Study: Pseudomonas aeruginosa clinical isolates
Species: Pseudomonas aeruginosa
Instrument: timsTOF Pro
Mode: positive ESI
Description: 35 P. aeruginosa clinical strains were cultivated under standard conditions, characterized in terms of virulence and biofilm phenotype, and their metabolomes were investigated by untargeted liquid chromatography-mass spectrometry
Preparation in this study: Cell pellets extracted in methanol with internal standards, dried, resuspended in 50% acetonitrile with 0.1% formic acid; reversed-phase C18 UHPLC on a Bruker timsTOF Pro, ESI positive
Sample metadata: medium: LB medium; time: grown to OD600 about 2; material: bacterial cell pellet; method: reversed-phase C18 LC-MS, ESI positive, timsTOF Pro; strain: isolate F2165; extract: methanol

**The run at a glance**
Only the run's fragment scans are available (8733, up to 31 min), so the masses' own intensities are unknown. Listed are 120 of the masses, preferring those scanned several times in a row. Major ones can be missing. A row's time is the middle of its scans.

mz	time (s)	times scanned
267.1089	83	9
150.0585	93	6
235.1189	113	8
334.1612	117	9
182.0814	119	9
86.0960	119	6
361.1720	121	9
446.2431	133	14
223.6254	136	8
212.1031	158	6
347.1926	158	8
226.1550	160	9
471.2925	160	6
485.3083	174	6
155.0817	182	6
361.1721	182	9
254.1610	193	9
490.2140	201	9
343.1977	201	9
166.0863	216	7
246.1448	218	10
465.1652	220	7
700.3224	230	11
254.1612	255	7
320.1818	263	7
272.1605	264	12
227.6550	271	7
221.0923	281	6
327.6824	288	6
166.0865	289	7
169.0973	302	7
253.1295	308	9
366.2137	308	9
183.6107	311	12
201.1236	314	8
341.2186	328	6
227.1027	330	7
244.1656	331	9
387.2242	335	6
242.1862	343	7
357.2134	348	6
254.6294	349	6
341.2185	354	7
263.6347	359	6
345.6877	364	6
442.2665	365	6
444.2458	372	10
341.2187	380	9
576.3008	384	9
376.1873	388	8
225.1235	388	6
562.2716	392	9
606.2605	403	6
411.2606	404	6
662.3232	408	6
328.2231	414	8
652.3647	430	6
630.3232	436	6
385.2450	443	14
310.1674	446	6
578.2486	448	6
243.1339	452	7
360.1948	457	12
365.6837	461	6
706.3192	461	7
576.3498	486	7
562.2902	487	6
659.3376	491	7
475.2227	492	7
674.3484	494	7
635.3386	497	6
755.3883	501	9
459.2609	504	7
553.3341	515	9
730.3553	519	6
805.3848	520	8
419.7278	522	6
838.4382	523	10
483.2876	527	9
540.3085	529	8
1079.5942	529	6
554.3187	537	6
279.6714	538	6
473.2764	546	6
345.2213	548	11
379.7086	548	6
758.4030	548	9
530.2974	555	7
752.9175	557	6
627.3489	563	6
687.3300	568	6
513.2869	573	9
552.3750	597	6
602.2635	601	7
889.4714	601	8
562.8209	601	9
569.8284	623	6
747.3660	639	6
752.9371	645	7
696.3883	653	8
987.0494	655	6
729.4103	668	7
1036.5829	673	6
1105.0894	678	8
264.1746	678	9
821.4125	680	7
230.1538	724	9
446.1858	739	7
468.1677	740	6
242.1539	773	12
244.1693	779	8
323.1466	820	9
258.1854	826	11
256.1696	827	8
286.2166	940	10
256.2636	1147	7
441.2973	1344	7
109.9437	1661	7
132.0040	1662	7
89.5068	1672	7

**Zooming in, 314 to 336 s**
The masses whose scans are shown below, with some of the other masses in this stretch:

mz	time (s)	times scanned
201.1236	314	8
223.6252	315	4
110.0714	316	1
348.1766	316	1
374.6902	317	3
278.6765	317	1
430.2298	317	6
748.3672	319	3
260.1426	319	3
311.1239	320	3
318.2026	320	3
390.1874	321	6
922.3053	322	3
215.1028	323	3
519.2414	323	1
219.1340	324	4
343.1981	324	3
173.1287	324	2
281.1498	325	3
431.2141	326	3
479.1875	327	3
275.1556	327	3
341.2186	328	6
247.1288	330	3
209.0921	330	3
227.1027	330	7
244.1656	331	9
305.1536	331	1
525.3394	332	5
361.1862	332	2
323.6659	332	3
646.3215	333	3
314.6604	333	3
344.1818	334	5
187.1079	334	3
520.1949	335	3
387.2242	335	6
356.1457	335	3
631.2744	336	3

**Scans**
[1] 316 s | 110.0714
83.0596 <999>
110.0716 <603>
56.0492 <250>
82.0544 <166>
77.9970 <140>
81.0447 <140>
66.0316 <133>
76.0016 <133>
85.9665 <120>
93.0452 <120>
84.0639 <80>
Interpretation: C5H8N3+; most likely C5H7N3 as [M+H]+. No structure assigned. A better scan would help confirm this.
Possible structures for C5H7N3 [M+H]+ (probability):
- 2-(1H-imidazol-5-yl)ethenamine, NC=Cc1cnc[nH]1: 0.06
- 3,4-diaminopyridine, N=c1cc[nH]cc1N: 0.05
- 5-ethenyl-1H-imidazol-4-amine, C=Cc1[nH]cnc1N: 0.03
- not listed: 0.86
Annotated peaks:
- m/z 110.0716 precursor
- m/z 93.0452 C5H5N2+ (loss of NH3)
- m/z 83.0596 C4H7N2+ (loss of HCN)
- m/z 81.0447 C4H5N2+ (loss of CH3N)
- m/z 56.0492 C3H6N+ (loss of C2H2N2)

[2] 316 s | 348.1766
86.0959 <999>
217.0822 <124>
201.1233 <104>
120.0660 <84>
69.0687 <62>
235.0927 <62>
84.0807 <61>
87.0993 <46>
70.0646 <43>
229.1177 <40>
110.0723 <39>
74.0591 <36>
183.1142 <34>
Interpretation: Tentatively Ile-Asp-Thr, CCC(C)C(N)C(=O)NC(CC(=O)O)C(=O)NC(C(=O)O)C(C)O or a related isomer (C14H25N3O7, [M+H]+).
Possible structures for C14H25N3O7 [M+H]+ (probability):
- Ile-Asp-Thr, CCC(C)C(N)C(=O)NC(CC(=O)O)C(=O)NC(C(=O)O)C(C)O: 0.35
- Leu-Asp-Thr, CC(C)CC(N)C(=O)NC(CC(=O)O)C(=O)NC(C(=O)O)C(C)O: 0.05
- not listed: 0.60
Annotated peaks:
- m/z 235.0927 C8H15N2O6+ (loss of C6H11NO)
- m/z 217.0822 C8H13N2O5+ (loss of C6H13NO2)
- m/z 201.1233 C9H17N2O3+ (loss of C5H9NO4)
- m/z 120.0660 C4H10NO3+
- m/z 86.0959 C5H12N+
- m/z 84.0807 C5H10N+
- m/z 70.0646 C4H8N+

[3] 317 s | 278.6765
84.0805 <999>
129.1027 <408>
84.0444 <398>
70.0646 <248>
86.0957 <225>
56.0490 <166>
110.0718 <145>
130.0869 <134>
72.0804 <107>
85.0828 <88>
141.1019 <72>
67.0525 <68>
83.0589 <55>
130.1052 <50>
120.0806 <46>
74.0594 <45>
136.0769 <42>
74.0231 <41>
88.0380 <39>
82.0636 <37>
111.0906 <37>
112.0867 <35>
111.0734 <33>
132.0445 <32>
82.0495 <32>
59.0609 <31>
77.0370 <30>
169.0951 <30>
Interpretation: Low-mass fragments fit 72.0804 C4H10N+, 70.0646 C4H8N+, 56.0490 C3H6N+.

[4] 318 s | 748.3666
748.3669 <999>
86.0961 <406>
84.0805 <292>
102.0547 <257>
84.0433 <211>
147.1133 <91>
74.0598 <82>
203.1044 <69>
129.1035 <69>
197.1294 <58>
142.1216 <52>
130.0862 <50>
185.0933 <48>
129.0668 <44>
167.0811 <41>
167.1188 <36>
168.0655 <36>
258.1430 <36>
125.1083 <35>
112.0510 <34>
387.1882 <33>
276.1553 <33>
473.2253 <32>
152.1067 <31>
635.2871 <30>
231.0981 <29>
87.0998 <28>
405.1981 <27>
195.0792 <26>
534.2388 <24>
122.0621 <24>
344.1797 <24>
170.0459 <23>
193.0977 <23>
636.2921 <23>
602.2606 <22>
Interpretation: Low-mass fragments fit 167.1188 C9H15N2O+, 147.1133 C6H15N2O2+, 102.0547 C4H8NO2+, 86.0961 C5H12N+, 84.0805 C5H10N+, 74.0598 C3H8NO+.

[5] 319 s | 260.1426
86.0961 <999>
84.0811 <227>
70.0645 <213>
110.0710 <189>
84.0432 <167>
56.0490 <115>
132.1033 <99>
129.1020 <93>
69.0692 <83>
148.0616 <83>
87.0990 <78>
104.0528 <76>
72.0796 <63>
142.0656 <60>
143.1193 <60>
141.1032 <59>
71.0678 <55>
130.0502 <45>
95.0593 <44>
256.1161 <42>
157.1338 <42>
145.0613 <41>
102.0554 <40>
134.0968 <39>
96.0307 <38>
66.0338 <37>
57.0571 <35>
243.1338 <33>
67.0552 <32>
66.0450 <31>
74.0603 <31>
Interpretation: Ion formula probably C11H22N3O2S+. A better scan would help confirm this.
Annotated peaks:
- m/z 157.1338 C8H17N2O+ (loss of C3H5NOS)
- m/z 142.0656 C10H8N+
- m/z 141.1032 C7H13N2O+ (loss of C4H9NOS)
- m/z 129.1020 C6H13N2O+ (loss of C5H9NOS)
- m/z 110.0710 C5H8N3+ (loss of C6H14O2S)
- m/z 104.0528 C4H10NS+ (loss of C7H12N2O2)
- m/z 102.0554 C4H8NO2+ (loss of C7H14N2S)
- m/z 86.0961 C5H12N+ (loss of C6H10N2O2S)
- m/z 84.0811 C5H10N+ (loss of C6H12N2O2S)
- m/z 70.0645 C4H8N+ (loss of C7H14N2O2S)
- m/z 69.0692 C5H9+ (loss of C6H13N3O2S)
- m/z 56.0490 C3H6N+

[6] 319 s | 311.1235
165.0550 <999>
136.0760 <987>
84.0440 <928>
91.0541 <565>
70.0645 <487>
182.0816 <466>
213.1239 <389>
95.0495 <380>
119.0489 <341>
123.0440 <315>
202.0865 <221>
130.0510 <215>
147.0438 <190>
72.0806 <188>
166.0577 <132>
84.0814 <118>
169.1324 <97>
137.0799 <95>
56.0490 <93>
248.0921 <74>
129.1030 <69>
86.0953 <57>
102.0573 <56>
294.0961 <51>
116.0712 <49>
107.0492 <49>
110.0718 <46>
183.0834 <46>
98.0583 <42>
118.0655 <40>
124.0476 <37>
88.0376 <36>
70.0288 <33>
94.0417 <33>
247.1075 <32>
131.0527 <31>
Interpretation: [M+H]+ of C14H18N2O6, probably Glutamyltyrosine, NC(CCC(=O)NC(Cc1ccc(O)cc1)C(=O)O)C(=O)O.
Possible structures for C14H18N2O6 [M+H]+ (probability):
- Glutamyltyrosine, NC(CCC(=O)NC(Cc1ccc(O)cc1)C(=O)O)C(=O)O: 0.86
- not listed: 0.14
Annotated peaks:
- m/z 248.0921 C13H14NO4+ (loss of CH5NO2)
- m/z 213.1239 C10H17N2O3+ (loss of C4H2O3)
- m/z 202.0865 C12H12NO2+ (loss of C2H7NO4)
- m/z 182.0816 C9H12NO3+ (loss of C5H7NO3)
- m/z 165.0550 C9H9O3+ (loss of C5H10N2O3)
- m/z 147.0438 C9H7O2+ (loss of C5H12N2O4)
- m/z 136.0760 C8H10NO+ tyrosine immonium
- m/z 130.0510 C5H8NO3+ (loss of C9H11NO3)
- m/z 129.1030 C6H13N2O+ (loss of C8H6O5)
- m/z 123.0440 C7H7O2+ (loss of C7H12N2O4)
- m/z 119.0489 C8H7O+ (loss of C6H12N2O5)
- m/z 116.0712 C5H10NO2+ (loss of C9H9NO4)
- m/z 107.0492 C7H7O+ hydroxybenzyl
- m/z 95.0495 C6H7O+
- m/z 91.0541 C7H7+ benzyl/tropylium
- m/z 84.0814 C5H10N+
- m/z 84.0440 C4H6NO+
- m/z 72.0806 C4H10N+
- m/z 70.0645 C4H8N+
- m/z 56.0490 C3H6N+

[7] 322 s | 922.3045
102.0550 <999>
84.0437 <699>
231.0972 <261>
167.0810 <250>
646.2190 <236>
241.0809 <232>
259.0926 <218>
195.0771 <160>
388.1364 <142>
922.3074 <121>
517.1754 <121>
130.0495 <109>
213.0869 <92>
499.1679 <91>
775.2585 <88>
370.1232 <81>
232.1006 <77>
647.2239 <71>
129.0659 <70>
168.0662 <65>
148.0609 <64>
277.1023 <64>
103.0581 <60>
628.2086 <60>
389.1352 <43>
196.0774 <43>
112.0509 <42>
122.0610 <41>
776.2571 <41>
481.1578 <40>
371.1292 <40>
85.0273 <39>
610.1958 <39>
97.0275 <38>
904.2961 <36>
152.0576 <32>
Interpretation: Low-mass fragments fit 168.0662 C8H10NO3+, 130.0495 C5H8NO3+, 129.0659 C5H9N2O2+, 102.0550 C4H8NO2+.

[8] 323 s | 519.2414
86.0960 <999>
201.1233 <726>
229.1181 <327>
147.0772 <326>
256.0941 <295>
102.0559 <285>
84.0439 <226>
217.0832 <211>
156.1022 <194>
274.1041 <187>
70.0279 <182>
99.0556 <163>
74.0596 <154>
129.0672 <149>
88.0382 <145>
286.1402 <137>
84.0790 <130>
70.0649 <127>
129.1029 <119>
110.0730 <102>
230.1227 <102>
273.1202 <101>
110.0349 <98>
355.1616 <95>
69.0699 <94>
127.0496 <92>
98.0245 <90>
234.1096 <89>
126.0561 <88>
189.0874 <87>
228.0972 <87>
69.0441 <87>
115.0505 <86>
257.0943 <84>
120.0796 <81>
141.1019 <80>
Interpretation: Low-mass fragments fit 156.1022 C8H14NO2+, 129.1029 C6H13N2O+, 115.0505 C4H7N2O2+, 110.0349 C4H4N3O+, 99.0556 C4H7N2O+, 86.0960 C5H12N+, 84.0439 C4H6NO+, 74.0596 C3H8NO+, 70.0649 C4H8N+, 69.0699 C5H9+.

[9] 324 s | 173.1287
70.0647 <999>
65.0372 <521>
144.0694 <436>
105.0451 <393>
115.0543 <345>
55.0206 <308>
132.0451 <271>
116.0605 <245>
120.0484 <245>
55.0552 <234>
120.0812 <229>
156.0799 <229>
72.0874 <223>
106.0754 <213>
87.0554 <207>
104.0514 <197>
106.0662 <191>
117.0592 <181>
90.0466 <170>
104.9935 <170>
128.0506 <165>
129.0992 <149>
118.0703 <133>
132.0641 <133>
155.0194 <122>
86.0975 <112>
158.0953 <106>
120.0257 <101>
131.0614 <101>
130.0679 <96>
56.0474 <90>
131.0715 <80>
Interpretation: Ion formula probably C8H17N2O2+.

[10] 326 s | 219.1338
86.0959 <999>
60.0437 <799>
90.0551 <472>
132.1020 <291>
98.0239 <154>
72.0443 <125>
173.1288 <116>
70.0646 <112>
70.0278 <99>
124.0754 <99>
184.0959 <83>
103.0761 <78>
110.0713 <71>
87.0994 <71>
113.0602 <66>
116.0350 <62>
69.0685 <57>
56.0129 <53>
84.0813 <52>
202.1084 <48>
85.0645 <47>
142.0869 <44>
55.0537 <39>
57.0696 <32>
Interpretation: Tentatively Serylleucine, CC(C)CC(NC(=O)C(N)CO)C(=O)O or a related isomer (C9H18N2O4, [M+H]+).
Possible structures for C9H18N2O4 [M+H]+ (probability):
- Serylleucine, CC(C)CC(NC(=O)C(N)CO)C(=O)O: 0.19
- Ser-Ile, CCC(C)C(NC(=O)C(N)CO)C(=O)O: 0.19
- not listed: 0.62
Annotated peaks:
- m/z 202.1084 C9H16NO4+ (loss of NH3)
- m/z 173.1288 C8H17N2O2+ (loss of CH2O2)
- m/z 142.0869 C7H12NO2+ (loss of C2H7NO2)
- m/z 132.1020 C6H14NO2+ (loss of C3H5NO2)
- m/z 124.0754 C7H10NO+
- m/z 116.0350 C4H6NO3+ (loss of C5H13NO)
- m/z 113.0602 C6H9O2+ (loss of C3H10N2O2)
- m/z 103.0761 C5H11O2+ (loss of C4H8N2O2)
- m/z 98.0239 C4H4NO2+
- m/z 90.0551 C3H8NO2+ (loss of C6H11NO2)
- m/z 86.0959 C5H12N+ (loss of C4H7NO4)
- m/z 85.0645 C5H9O+ (loss of C4H10N2O3)
- m/z 84.0813 C5H10N+ (loss of C4H9NO4)
- m/z 72.0443 C3H6NO+ (loss of C6H13NO3)
- m/z 70.0646 C4H8N+ (loss of C5H11NO4)
- m/z 60.0437 C2H6NO+ (loss of C7H13NO3)
- m/z 56.0129 C2H2NO+ (loss of C7H17NO3)

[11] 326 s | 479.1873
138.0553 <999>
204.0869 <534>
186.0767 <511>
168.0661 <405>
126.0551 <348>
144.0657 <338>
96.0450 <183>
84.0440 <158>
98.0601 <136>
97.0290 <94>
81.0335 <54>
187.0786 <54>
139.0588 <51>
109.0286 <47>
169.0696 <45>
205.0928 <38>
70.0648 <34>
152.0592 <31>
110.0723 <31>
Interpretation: [M+H-H2O]+ of C19H32N2O13; probably (NAG)(NAM)-None, CC(=O)NC1C(OC2C(CO)OC(O)C(NC(C)=O)C2OC(C)C(=O)O)OC(CO)C(O)C1O or a near isomer.
Possible structures (probability):
- (NAG)(NAM)-None, CC(=O)NC1C(OC2C(CO)OC(O)C(NC(C)=O)C2OC(C)C(=O)O)OC(CO)C(O)C1O as [M+H-H2O]+: 0.47
- (NAG)(anNAM)-None, CC(=O)NC1C(OC2C3COC(O3)C(NC(C)=O)C2OC(C)C(=O)O)OC(CO)C(O)C1O as [M+H]+: 0.07
- beta-MurNAc-(1->4)-GlcpNAc, CC(=O)NC1C(O)OC(CO)C(OC2OC(CO)C(O)C(OC(C)C(=O)O)C2NC(C)=O)C1O as [M+H-H2O]+: 0.07
- CC(=O)NC1C(OC(=O)C(C)OC2C(O)C(CO)OC(O)C2NC(C)=O)OC(CO)C(O)C1O as [M+H-H2O]+: 0.03
- not listed: 0.36
Annotated peaks:
- m/z 204.0869 C8H14NO5+
- m/z 186.0767 C8H12NO4+
- m/z 168.0661 C8H10NO3+
- m/z 144.0657 C6H10NO3+
- m/z 138.0553 C7H8NO2+
- m/z 126.0551 C6H8NO2+
- m/z 109.0286 C6H5O2+
- m/z 98.0601 C5H8NO+
- m/z 97.0290 C5H5O2+
- m/z 96.0450 C5H6NO+
- m/z 84.0440 C4H6NO+
- m/z 81.0335 C5H5O+

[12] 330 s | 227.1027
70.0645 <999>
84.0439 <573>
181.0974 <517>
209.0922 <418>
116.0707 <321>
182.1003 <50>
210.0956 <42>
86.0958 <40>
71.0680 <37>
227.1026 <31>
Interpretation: Level 2: PyroGlu-Pro | C10H14N2O4 | [M+H]+ | O=C1CCC(C(=O)N2CCCC2C(=O)O)N1 Regioisomers cannot be ruled out by MS2.
Annotated peaks:
- m/z 227.1026 precursor
- m/z 209.0922 C10H13N2O3+ (loss of H2O)
- m/z 181.0974 C9H13N2O2+ (loss of CH2O2)
- m/z 116.0707 C5H10NO2+ (loss of C5H5NO2)
- m/z 86.0958 C5H12N+ (loss of C5H3NO4)
- m/z 84.0439 C4H6NO+ (loss of C6H9NO3)
- m/z 70.0645 C4H8N+ pyrrolinium (proline/pyrrolidine immonium)

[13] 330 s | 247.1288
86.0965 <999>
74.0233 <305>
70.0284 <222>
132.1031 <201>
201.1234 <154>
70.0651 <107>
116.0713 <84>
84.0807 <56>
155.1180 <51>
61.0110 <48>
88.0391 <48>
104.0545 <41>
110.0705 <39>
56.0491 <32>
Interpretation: C10H19N2O5+; most likely C10H18N2O5 as [M+H]+. No structure assigned.
Possible structures for C10H18N2O5 [M+H]+ (probability):
- beta-Aspartylleucine, CC(C)CC(NC(=O)CC(N)C(=O)O)C(=O)O: 0.35
- aspartylleucine, CC(C)CC(NC(=O)C(N)CC(=O)O)C(=O)O: 0.05
- not listed: 0.60
Annotated peaks:
- m/z 201.1234 C9H17N2O3+ (loss of CH2O2)
- m/z 155.1180 C8H15N2O+ (loss of C2H4O4)
- m/z 116.0713 C5H10NO2+ (loss of C5H9NO3)
- m/z 88.0391 C3H6NO2+ (loss of C7H13NO3)
- m/z 86.0965 C5H12N+ (loss of C5H7NO5)
- m/z 84.0807 C5H10N+ (loss of C5H9NO5)
- m/z 74.0233 C2H4NO2+ (loss of C8H15NO3)
- m/z 70.0651 C4H8N+ (loss of C6H11NO5)
- m/z 70.0284 C3H4NO+ (loss of C7H15NO4)

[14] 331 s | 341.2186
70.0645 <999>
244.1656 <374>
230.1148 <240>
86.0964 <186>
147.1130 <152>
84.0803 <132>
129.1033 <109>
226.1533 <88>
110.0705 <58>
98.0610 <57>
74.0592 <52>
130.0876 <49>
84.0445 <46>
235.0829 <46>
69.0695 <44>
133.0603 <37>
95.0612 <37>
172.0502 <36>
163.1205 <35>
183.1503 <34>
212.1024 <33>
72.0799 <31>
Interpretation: Level 3: C16H28N4O4 | [M+H]+ | prolylprolyllysine or isomer | NCCCCC(NC(=O)C1CCCN1C(=O)C1CCCN1)C(=O)O.
Annotated peaks:
- m/z 244.1656 C11H22N3O3+ (loss of C5H7NO)
- m/z 147.1130 C6H15N2O2+ (loss of C10H14N2O2)
- m/z 129.1033 C6H13N2O+
- m/z 110.0705 C5H8N3+
- m/z 98.0610 C5H8NO+
- m/z 84.0803 C5H10N+
- m/z 70.0645 C4H8N+

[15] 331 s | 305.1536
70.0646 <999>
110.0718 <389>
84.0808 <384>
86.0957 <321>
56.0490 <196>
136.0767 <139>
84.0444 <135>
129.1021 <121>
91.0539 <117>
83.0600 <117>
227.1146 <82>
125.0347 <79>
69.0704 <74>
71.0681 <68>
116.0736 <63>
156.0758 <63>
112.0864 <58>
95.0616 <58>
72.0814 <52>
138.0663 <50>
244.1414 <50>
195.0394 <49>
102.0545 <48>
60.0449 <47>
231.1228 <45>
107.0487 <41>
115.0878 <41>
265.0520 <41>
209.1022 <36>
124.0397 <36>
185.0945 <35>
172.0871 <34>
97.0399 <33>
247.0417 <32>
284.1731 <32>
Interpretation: Low-mass fragments fit 112.0864 C5H10N3+, 91.0539 C7H7+, 84.0808 C5H10N+, 84.0444 C4H6NO+, 83.0600 C4H7N2+, 72.0814 C4H10N+, 70.0646 C4H8N+, 69.0704 C5H9+, 56.0490 C3H6N+.

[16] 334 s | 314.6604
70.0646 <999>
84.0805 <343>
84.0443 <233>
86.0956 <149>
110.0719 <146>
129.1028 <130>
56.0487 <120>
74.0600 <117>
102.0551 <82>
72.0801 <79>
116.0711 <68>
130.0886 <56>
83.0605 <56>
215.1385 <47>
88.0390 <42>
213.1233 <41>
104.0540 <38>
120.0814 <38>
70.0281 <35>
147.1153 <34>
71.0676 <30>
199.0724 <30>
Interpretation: Low-mass fragments fit 102.0551 C4H8NO2+, 84.0805 C5H10N+, 84.0443 C4H6NO+, 83.0605 C4H7N2+, 74.0600 C3H8NO+, 72.0801 C4H10N+, 70.0646 C4H8N+.

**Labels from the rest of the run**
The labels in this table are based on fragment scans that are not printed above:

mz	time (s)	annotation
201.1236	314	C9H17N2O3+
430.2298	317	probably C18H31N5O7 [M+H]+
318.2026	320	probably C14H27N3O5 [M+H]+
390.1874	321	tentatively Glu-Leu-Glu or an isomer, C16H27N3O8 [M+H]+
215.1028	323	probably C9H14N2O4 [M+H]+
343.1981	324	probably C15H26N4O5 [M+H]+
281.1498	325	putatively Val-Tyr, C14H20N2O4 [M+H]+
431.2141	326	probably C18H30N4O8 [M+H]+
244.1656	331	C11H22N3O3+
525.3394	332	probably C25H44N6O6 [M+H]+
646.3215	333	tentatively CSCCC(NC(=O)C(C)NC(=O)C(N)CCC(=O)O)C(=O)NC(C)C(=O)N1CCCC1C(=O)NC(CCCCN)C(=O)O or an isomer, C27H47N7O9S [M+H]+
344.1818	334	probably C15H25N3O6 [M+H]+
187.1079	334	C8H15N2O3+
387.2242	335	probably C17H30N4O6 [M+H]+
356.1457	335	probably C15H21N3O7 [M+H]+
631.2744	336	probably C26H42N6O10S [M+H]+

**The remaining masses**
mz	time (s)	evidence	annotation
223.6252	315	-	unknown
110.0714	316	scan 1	probably C5H7N3 [M+H]+
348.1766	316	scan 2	tentatively Ile-Asp-Thr or an isomer, C14H25N3O7 [M+H]+
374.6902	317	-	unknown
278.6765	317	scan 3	unknown
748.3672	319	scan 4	unknown
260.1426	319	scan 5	tentatively C11H22N3O2S+
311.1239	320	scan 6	likely Glutamyltyrosine, C14H18N2O6 [M+H]+
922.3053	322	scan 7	unknown
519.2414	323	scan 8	unknown
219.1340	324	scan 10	tentatively Serylleucine or an isomer, C9H18N2O4 [M+H]+
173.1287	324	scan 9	tentatively C8H17N2O2+
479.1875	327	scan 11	likely (NAG)(NAM)-None or an isomer, C19H32N2O13 [M+H-H2O]+
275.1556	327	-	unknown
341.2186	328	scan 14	tentatively prolylprolyllysine or an isomer, C16H28N4O4 [M+H]+
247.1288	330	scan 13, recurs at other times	probably C10H18N2O5 [M+H]+ (perhaps background, or a peak's tail)
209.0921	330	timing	probably [M+H-H2O]+ of the molecule that gives 227.1027 (putatively PyroGlu-Pro)
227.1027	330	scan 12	putatively PyroGlu-Pro, C10H14N2O4 [M+H]+
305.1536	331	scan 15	unknown
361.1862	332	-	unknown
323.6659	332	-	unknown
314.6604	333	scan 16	unknown
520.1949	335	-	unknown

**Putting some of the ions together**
- At 330 s, 2 masses probably come from one molecule, putatively PyroGlu-Pro (C10H14N2O4): 227.1027 [M+H]+ and 209.0921 [M+H-H2O]+.